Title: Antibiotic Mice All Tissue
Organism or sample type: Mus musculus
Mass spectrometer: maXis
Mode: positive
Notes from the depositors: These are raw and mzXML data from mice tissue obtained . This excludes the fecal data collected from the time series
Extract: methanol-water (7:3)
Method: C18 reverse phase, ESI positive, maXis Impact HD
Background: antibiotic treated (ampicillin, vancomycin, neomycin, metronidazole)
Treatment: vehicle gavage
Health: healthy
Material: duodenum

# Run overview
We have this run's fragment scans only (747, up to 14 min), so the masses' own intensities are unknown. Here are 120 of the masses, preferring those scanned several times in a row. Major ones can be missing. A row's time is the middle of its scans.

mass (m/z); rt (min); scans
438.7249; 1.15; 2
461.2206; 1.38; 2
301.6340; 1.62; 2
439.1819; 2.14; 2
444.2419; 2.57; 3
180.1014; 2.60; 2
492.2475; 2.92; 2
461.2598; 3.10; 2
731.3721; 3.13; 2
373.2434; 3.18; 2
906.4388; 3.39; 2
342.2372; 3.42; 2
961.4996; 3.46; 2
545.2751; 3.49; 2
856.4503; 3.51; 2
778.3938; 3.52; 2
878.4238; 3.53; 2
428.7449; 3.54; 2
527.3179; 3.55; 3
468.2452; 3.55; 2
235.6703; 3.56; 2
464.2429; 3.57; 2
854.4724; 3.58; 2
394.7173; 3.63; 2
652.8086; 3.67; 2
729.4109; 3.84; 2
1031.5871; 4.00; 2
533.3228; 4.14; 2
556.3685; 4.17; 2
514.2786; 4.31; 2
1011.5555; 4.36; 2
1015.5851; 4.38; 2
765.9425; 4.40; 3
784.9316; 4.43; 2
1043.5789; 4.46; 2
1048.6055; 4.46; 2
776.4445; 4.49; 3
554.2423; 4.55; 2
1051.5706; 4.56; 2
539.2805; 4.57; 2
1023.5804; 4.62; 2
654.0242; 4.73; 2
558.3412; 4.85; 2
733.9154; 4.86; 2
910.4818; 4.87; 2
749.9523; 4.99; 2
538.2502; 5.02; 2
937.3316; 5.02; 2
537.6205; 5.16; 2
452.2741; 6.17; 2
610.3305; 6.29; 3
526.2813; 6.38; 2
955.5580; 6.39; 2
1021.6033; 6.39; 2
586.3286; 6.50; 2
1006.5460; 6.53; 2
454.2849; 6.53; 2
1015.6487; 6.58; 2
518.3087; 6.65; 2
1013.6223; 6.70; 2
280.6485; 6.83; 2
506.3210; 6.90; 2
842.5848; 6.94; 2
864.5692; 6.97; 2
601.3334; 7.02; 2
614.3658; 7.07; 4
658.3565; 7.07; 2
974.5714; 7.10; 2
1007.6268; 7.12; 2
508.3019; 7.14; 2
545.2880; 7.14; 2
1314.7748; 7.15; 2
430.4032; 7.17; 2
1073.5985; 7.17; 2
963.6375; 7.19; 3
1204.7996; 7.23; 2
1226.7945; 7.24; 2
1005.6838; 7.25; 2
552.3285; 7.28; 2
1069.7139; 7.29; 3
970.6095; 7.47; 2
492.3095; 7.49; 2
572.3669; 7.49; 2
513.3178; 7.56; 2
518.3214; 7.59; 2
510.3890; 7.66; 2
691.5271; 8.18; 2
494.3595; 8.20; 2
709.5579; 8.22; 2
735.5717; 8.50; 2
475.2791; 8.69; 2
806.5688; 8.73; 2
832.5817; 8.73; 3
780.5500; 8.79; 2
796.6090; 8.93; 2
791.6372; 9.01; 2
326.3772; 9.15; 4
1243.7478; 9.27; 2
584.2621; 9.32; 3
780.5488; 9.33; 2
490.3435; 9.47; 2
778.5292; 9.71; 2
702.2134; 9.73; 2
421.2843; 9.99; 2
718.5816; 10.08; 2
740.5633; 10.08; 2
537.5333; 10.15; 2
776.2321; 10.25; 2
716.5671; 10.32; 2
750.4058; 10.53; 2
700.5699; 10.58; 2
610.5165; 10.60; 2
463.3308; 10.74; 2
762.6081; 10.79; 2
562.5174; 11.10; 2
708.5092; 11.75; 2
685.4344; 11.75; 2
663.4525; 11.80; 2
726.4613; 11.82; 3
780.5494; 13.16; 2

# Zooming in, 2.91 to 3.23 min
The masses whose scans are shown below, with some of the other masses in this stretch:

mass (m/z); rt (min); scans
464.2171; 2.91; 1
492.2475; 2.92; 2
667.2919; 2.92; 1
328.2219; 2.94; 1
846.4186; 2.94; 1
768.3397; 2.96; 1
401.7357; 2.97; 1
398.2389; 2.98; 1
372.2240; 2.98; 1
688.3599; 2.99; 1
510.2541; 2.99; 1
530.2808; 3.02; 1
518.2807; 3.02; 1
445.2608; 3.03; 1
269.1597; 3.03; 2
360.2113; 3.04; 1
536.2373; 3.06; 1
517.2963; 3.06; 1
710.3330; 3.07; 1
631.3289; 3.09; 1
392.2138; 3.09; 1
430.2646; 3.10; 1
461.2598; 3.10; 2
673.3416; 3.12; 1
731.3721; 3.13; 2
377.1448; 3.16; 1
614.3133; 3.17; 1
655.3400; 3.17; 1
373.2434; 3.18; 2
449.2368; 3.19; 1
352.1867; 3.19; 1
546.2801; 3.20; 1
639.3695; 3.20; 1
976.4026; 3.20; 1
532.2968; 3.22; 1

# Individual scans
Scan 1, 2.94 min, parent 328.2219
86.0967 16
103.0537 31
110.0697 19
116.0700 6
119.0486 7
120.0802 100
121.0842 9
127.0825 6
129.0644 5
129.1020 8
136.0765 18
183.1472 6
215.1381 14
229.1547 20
Ion C16H30N3O4+, likely [M+H]+ of C16H29N3O4; structure open. This scan alone may not settle the call.
Fragment ions:
  m/z 229.1547 C11H21N2O3+
  m/z 215.1381 C10H19N2O3+
  m/z 183.1472 C10H19N2O+
  m/z 136.0765 C8H10NO+
  m/z 129.1020 C6H13N2O+
  m/z 129.0644 C5H9N2O2+
  m/z 120.0802 C8H10N+
  m/z 119.0486 C8H7O+
  m/z 116.0700 C5H10NO2+
  m/z 110.0697 C5H8N3+
  m/z 103.0537 C8H7+
  m/z 86.0967 C5H12N+
Ranked candidates for C16H29N3O4 [M+H]+:
  Leu-Pro-Val, CC(C)CC(N)C(=O)N1CCCC1C(=O)NC(C(=O)O)C(C)C 0.20
  Ile-Pro-Val, CCC(C)C(N)C(=O)N1CCCC1C(=O)NC(C(=O)O)C(C)C 0.16
  not listed 0.64

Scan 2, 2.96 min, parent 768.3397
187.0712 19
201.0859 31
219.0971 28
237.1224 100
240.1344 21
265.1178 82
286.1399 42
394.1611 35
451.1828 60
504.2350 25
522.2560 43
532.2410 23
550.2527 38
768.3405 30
Ion C33H50N7O14+, likely [M+H]+ of C33H49N7O14; structure open.
Fragment ions:
  m/z 768.3405 precursor
  m/z 240.1344 C11H18N3O3+
  m/z 237.1224 C12H17N2O3+
  m/z 201.0859 C8H13N2O4+
Ranked candidates for C33H49N7O14 [M+H]+:
  CC(NC(=O)C(CCC(=O)O)NC(=O)C(NC(=O)CNC(=O)C(CCC(=O)O)NC(=O)C(Cc1ccc(O)cc1)NC(=O)C(N)C(C)O)C(C)C)C(=O)O (in silico) 0.19
  not listed 0.81

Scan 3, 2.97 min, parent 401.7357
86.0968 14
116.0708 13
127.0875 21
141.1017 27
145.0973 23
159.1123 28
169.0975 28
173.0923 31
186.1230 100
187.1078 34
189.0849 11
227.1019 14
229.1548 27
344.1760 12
Small ions: 127.0875 C6H11N2O+, 116.0708 C5H10NO2+, 86.0968 C5H12N+. No confident formula. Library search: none.

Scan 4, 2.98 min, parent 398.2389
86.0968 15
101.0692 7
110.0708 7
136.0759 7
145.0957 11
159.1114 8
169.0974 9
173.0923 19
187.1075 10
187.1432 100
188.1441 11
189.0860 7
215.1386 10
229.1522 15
Small ions: 145.0957 C6H13N2O2+, 101.0692 C4H9N2O+, 86.0968 C5H12N+. Commonly read as 86.0968 (leucine or isoleucine immonium), though other structures fit. No confident formula. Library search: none.

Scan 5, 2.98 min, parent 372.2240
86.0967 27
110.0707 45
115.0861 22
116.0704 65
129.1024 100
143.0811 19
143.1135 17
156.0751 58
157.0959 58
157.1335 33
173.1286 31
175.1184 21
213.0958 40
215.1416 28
Small ions: 116.0704 C5H10NO2+, 115.0861 C5H11N2O+, 86.0967 C5H12N+. Commonly read as 86.0967 (leucine or isoleucine immonium), though other structures fit. No confident formula. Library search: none.

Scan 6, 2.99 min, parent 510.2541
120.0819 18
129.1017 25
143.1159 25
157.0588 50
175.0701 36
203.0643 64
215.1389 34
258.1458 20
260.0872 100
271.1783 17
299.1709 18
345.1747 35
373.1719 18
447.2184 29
No confident formula. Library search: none.

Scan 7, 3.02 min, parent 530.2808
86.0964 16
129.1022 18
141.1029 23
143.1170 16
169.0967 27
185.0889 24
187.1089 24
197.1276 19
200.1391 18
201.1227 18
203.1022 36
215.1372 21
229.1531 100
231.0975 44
Ion C23H40N5O9+, likely [M+H]+ of C23H39N5O9; structure open. This scan alone may not settle the call.
Fragment ions:
  m/z 231.0975 C9H15N2O5+
  m/z 229.1531 C11H21N2O3+
  m/z 203.1022 C8H15N2O4+
  m/z 201.1227 C9H17N2O3+
  m/z 200.1391 C9H18N3O2+
  m/z 197.1276 C10H17N2O2+
  m/z 169.0967 C8H13N2O2+
  m/z 143.1170 C7H15N2O+
  m/z 141.1029 C7H13N2O+
  m/z 129.1022 C6H13N2O+
  m/z 86.0964 C5H12N+

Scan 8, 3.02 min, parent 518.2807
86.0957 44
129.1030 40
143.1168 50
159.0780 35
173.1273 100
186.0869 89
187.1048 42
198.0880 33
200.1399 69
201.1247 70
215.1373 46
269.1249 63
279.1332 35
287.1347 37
Small ions: 129.1030 C6H13N2O+, 86.0957 C5H12N+. Commonly read as 86.0957 (leucine or isoleucine immonium), though other structures fit. No confident formula. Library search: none.

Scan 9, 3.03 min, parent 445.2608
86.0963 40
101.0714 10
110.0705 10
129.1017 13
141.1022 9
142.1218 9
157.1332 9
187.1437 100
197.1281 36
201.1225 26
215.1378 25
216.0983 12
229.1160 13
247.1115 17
Small ions: 101.0714 C4H9N2O+, 86.0963 C5H12N+. Commonly read as 86.0963 (leucine or isoleucine immonium), though other structures fit. No confident formula. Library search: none.

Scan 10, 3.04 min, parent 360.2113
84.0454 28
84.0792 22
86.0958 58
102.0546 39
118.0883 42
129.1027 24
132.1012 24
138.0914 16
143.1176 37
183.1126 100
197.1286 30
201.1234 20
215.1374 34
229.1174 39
Ion C16H30N3O6+, likely [M+H]+ of C16H29N3O6; structure open.
Fragment ions:
  m/z 229.1174 C10H17N2O4+
  m/z 215.1374 C10H19N2O3+
  m/z 201.1234 C9H17N2O3+
  m/z 197.1286 C10H17N2O2+
  m/z 183.1126 C9H15N2O2+
  m/z 143.1176 C7H15N2O+
  m/z 138.0914 C8H12NO+
  m/z 132.1012 C6H14NO2+
  m/z 129.1027 C6H13N2O+
  m/z 102.0546 C4H8NO2+
  m/z 86.0958 C5H12N+
  m/z 84.0792 C5H10N+
  m/z 84.0454 C4H6NO+

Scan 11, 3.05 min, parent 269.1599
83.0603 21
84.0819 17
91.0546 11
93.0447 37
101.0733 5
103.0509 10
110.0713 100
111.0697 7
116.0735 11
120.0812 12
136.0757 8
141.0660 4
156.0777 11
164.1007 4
Ion C12H21N4O3+, likely [M+H]+ of C12H20N4O3; structure open.
Fragment ions:
  m/z 141.0660 C6H9N2O2+
  m/z 136.0757 C8H10NO+
  m/z 120.0812 C8H10N+
  m/z 110.0713 C5H8N3+
  m/z 103.0509 C3H7N2O2+
  m/z 93.0447 C5H5N2+
  m/z 91.0546 C7H7+
  m/z 84.0819 C5H10N+
  m/z 83.0603 C4H7N2+

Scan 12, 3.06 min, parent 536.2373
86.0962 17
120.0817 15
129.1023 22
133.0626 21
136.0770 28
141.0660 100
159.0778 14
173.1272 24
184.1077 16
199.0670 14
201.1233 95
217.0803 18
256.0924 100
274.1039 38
Small ions: 86.0962 C5H12N+. Commonly read as 86.0962 (leucine or isoleucine immonium), though other structures fit. No confident formula. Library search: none.

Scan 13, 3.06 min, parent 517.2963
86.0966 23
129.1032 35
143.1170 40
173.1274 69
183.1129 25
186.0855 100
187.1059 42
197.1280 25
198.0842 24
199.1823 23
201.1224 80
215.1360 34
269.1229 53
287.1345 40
Small ions: 129.1032 C6H13N2O+, 86.0966 C5H12N+. Commonly read as 86.0966 (leucine or isoleucine immonium), though other structures fit. No confident formula. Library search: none.

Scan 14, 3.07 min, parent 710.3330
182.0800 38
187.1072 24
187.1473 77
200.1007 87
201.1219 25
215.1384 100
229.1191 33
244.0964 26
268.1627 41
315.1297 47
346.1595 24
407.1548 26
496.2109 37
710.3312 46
Formula candidates: C30H52N3O16+ 0.10. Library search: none.

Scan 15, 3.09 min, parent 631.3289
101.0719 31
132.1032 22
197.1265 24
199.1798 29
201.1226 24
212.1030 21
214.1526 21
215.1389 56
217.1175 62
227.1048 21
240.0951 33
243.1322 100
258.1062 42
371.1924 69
Ion C27H47N6O11+, likely [M+H]+ of C27H46N6O11; structure open.
Fragment ions:
  m/z 243.1322 C11H19N2O4+
  m/z 215.1389 C10H19N2O3+
  m/z 212.1030 C9H14N3O3+
  m/z 201.1226 C9H17N2O3+
  m/z 199.1798 C11H23N2O+
  m/z 101.0719 C4H9N2O+

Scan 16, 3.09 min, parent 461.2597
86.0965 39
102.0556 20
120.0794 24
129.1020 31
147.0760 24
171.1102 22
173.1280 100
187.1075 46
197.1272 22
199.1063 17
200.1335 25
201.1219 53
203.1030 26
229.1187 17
Small ions: 102.0556 C4H8NO2+, 86.0965 C5H12N+. Commonly read as 86.0965 (leucine or isoleucine immonium), though other structures fit. No confident formula. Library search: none.

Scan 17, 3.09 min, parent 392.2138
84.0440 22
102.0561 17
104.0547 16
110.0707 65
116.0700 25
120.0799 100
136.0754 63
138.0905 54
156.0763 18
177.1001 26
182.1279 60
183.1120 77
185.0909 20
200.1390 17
Small ions: 116.0700 C5H10NO2+, 84.0440 C4H6NO+. Commonly read as 84.0440 (glutamate or glutamine fragment), though other structures fit. No confident formula. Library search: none.

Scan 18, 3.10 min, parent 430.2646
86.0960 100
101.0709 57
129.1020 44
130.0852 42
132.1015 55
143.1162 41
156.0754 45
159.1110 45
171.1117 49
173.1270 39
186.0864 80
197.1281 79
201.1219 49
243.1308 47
Small ions: 101.0709 C4H9N2O+, 86.0960 C5H12N+. Commonly read as 86.0960 (leucine or isoleucine immonium), though other structures fit. No confident formula. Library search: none.

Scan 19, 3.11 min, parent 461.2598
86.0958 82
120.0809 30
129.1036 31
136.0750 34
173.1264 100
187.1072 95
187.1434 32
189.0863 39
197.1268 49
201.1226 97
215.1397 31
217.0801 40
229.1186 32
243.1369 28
Small ions: 120.0809 C8H10N+, 86.0958 C5H12N+. Commonly read as 120.0809 (phenylalanine immonium), 86.0958 (leucine or isoleucine immonium), though other structures fit. No confident formula. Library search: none.

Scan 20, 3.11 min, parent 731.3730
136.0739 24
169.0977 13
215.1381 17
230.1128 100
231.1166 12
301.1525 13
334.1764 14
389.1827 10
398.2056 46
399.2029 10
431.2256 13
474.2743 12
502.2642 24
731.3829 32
Tentative composition C34H51N8O10+.
Fragment ions:
  m/z 215.1381 C10H19N2O3+
  m/z 169.0977 C8H13N2O2+

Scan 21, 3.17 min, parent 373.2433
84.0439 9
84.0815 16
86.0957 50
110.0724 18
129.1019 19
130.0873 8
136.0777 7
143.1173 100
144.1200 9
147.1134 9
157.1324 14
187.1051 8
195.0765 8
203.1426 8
Ion C17H33N4O5+, likely [M+H]+ of C17H32N4O5; structure open. This scan alone may not settle the call.
Fragment ions:
  m/z 203.1426 C14H19O+
  m/z 195.0765 C9H11N2O3+
  m/z 157.1324 C8H17N2O+
  m/z 147.1134 C6H15N2O2+
  m/z 143.1173 C7H15N2O+
  m/z 130.0873 C6H12NO2+
  m/z 129.1019 C6H13N2O+
  m/z 86.0957 C5H12N+
  m/z 84.0815 C5H10N+
  m/z 84.0439 C4H6NO+

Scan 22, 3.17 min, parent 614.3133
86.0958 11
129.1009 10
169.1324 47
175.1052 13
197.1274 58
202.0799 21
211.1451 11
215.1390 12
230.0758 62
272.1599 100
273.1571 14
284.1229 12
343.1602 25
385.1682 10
Ion C26H44N7O10+, likely [M+H]+ of C26H43N7O10; structure open. Likely class: Polypeptides.
Fragment ions:
  m/z 215.1390 C10H19N2O3+
  m/z 211.1451 C11H19N2O2+
  m/z 197.1274 C10H17N2O2+
  m/z 169.1324 C9H17N2O+
  m/z 129.1009 C6H13N2O+
  m/z 86.0958 C5H12N+

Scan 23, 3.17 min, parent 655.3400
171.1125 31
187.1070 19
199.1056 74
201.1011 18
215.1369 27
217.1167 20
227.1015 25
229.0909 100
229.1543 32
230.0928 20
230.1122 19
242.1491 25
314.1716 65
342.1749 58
Tentative composition C28H47N8O10+. Another ion of the same compound would help confirm this.
Fragment ions:
  m/z 242.1491 C11H20N3O3+
  m/z 229.1543 C11H21N2O3+
  m/z 201.1011 C12H13N2O+
  m/z 187.1070 C8H15N2O3+
  m/z 171.1125 C8H15N2O2+

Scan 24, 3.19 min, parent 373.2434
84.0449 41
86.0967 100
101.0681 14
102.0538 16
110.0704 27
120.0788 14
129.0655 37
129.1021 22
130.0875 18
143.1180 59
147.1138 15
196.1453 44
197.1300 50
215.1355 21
Ion C17H33N4O5+, likely [M+H]+ of C17H32N4O5; structure open. This scan alone may not settle the call.
Fragment ions:
  m/z 147.1138 C6H15N2O2+
  m/z 143.1180 C7H15N2O+
  m/z 129.1021 C6H13N2O+
  m/z 129.0655 C5H9N2O2+
  m/z 110.0704 C5H8N3+
  m/z 102.0538 C4H8NO2+
  m/z 86.0967 C5H12N+
  m/z 84.0449 C4H6NO+

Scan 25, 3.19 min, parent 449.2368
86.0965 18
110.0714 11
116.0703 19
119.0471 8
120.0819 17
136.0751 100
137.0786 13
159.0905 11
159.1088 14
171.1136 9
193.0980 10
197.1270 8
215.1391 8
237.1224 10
Small ions: 116.0703 C5H10NO2+, 86.0965 C5H12N+. Commonly read as 86.0965 (leucine or isoleucine immonium), though other structures fit. No confident formula. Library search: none.

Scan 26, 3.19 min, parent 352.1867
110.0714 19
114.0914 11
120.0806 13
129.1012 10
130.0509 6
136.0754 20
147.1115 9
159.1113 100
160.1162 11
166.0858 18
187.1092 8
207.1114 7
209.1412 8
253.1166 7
Small ions: 147.1115 C6H15N2O2+, 120.0806 C8H10N+. Formula candidates: C17H26N3O5+ 0.22. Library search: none.

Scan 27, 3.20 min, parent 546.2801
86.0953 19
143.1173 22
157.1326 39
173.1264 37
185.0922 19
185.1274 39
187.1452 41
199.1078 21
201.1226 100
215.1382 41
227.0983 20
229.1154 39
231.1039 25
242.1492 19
Small ions: 86.0953 C5H12N+. Commonly read as 86.0953 (leucine or isoleucine immonium), though other structures fit. No confident formula. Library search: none.

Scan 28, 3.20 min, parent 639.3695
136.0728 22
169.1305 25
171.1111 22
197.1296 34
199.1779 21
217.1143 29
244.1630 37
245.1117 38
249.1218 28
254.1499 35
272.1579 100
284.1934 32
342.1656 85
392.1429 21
Ion C30H51N6O9+, likely [M+H]+ of C30H50N6O9; structure open. Likely class: Polypeptides. This scan alone may not settle the call.
Fragment ions:
  m/z 342.1656 C15H24N3O6+
  m/z 284.1934 C9H26N5O5+
  m/z 254.1499 C12H20N3O3+
  m/z 249.1218 C13H17N2O3+
  m/z 197.1296 C10H17N2O2+

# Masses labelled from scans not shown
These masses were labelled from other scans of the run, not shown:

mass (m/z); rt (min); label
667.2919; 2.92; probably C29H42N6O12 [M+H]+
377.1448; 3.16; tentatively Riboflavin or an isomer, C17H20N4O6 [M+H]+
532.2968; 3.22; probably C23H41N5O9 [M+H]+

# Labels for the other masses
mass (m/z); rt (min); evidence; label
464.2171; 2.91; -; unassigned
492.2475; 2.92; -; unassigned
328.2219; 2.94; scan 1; probably C16H29N3O4 [M+H]+
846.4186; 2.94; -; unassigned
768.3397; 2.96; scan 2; probably C33H49N7O14 [M+H]+
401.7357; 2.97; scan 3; unassigned
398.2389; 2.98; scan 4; unassigned
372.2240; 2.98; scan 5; unassigned
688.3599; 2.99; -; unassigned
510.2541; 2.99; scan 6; unassigned
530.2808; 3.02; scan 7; probably C23H39N5O9 [M+H]+
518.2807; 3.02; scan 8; unassigned
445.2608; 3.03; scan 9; unassigned
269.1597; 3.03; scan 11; probably C12H20N4O3 [M+H]+
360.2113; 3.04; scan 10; probably C16H29N3O6 [M+H]+
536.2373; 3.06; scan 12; unassigned
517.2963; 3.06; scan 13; unassigned
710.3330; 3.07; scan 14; unassigned
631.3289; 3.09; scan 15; probably C27H46N6O11 [M+H]+
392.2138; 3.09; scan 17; unassigned
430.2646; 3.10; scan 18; unassigned
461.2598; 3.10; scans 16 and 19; unassigned
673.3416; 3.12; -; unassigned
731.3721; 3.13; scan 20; tentatively C34H51N8O10+
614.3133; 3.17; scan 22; probably C26H43N7O10 [M+H]+
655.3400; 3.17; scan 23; tentatively C28H47N8O10+
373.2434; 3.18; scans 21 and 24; probably C17H32N4O5 [M+H]+
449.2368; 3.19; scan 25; unassigned
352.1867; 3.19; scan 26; unassigned
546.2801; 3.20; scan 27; unassigned
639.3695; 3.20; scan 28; probably C30H50N6O9 [M+H]+
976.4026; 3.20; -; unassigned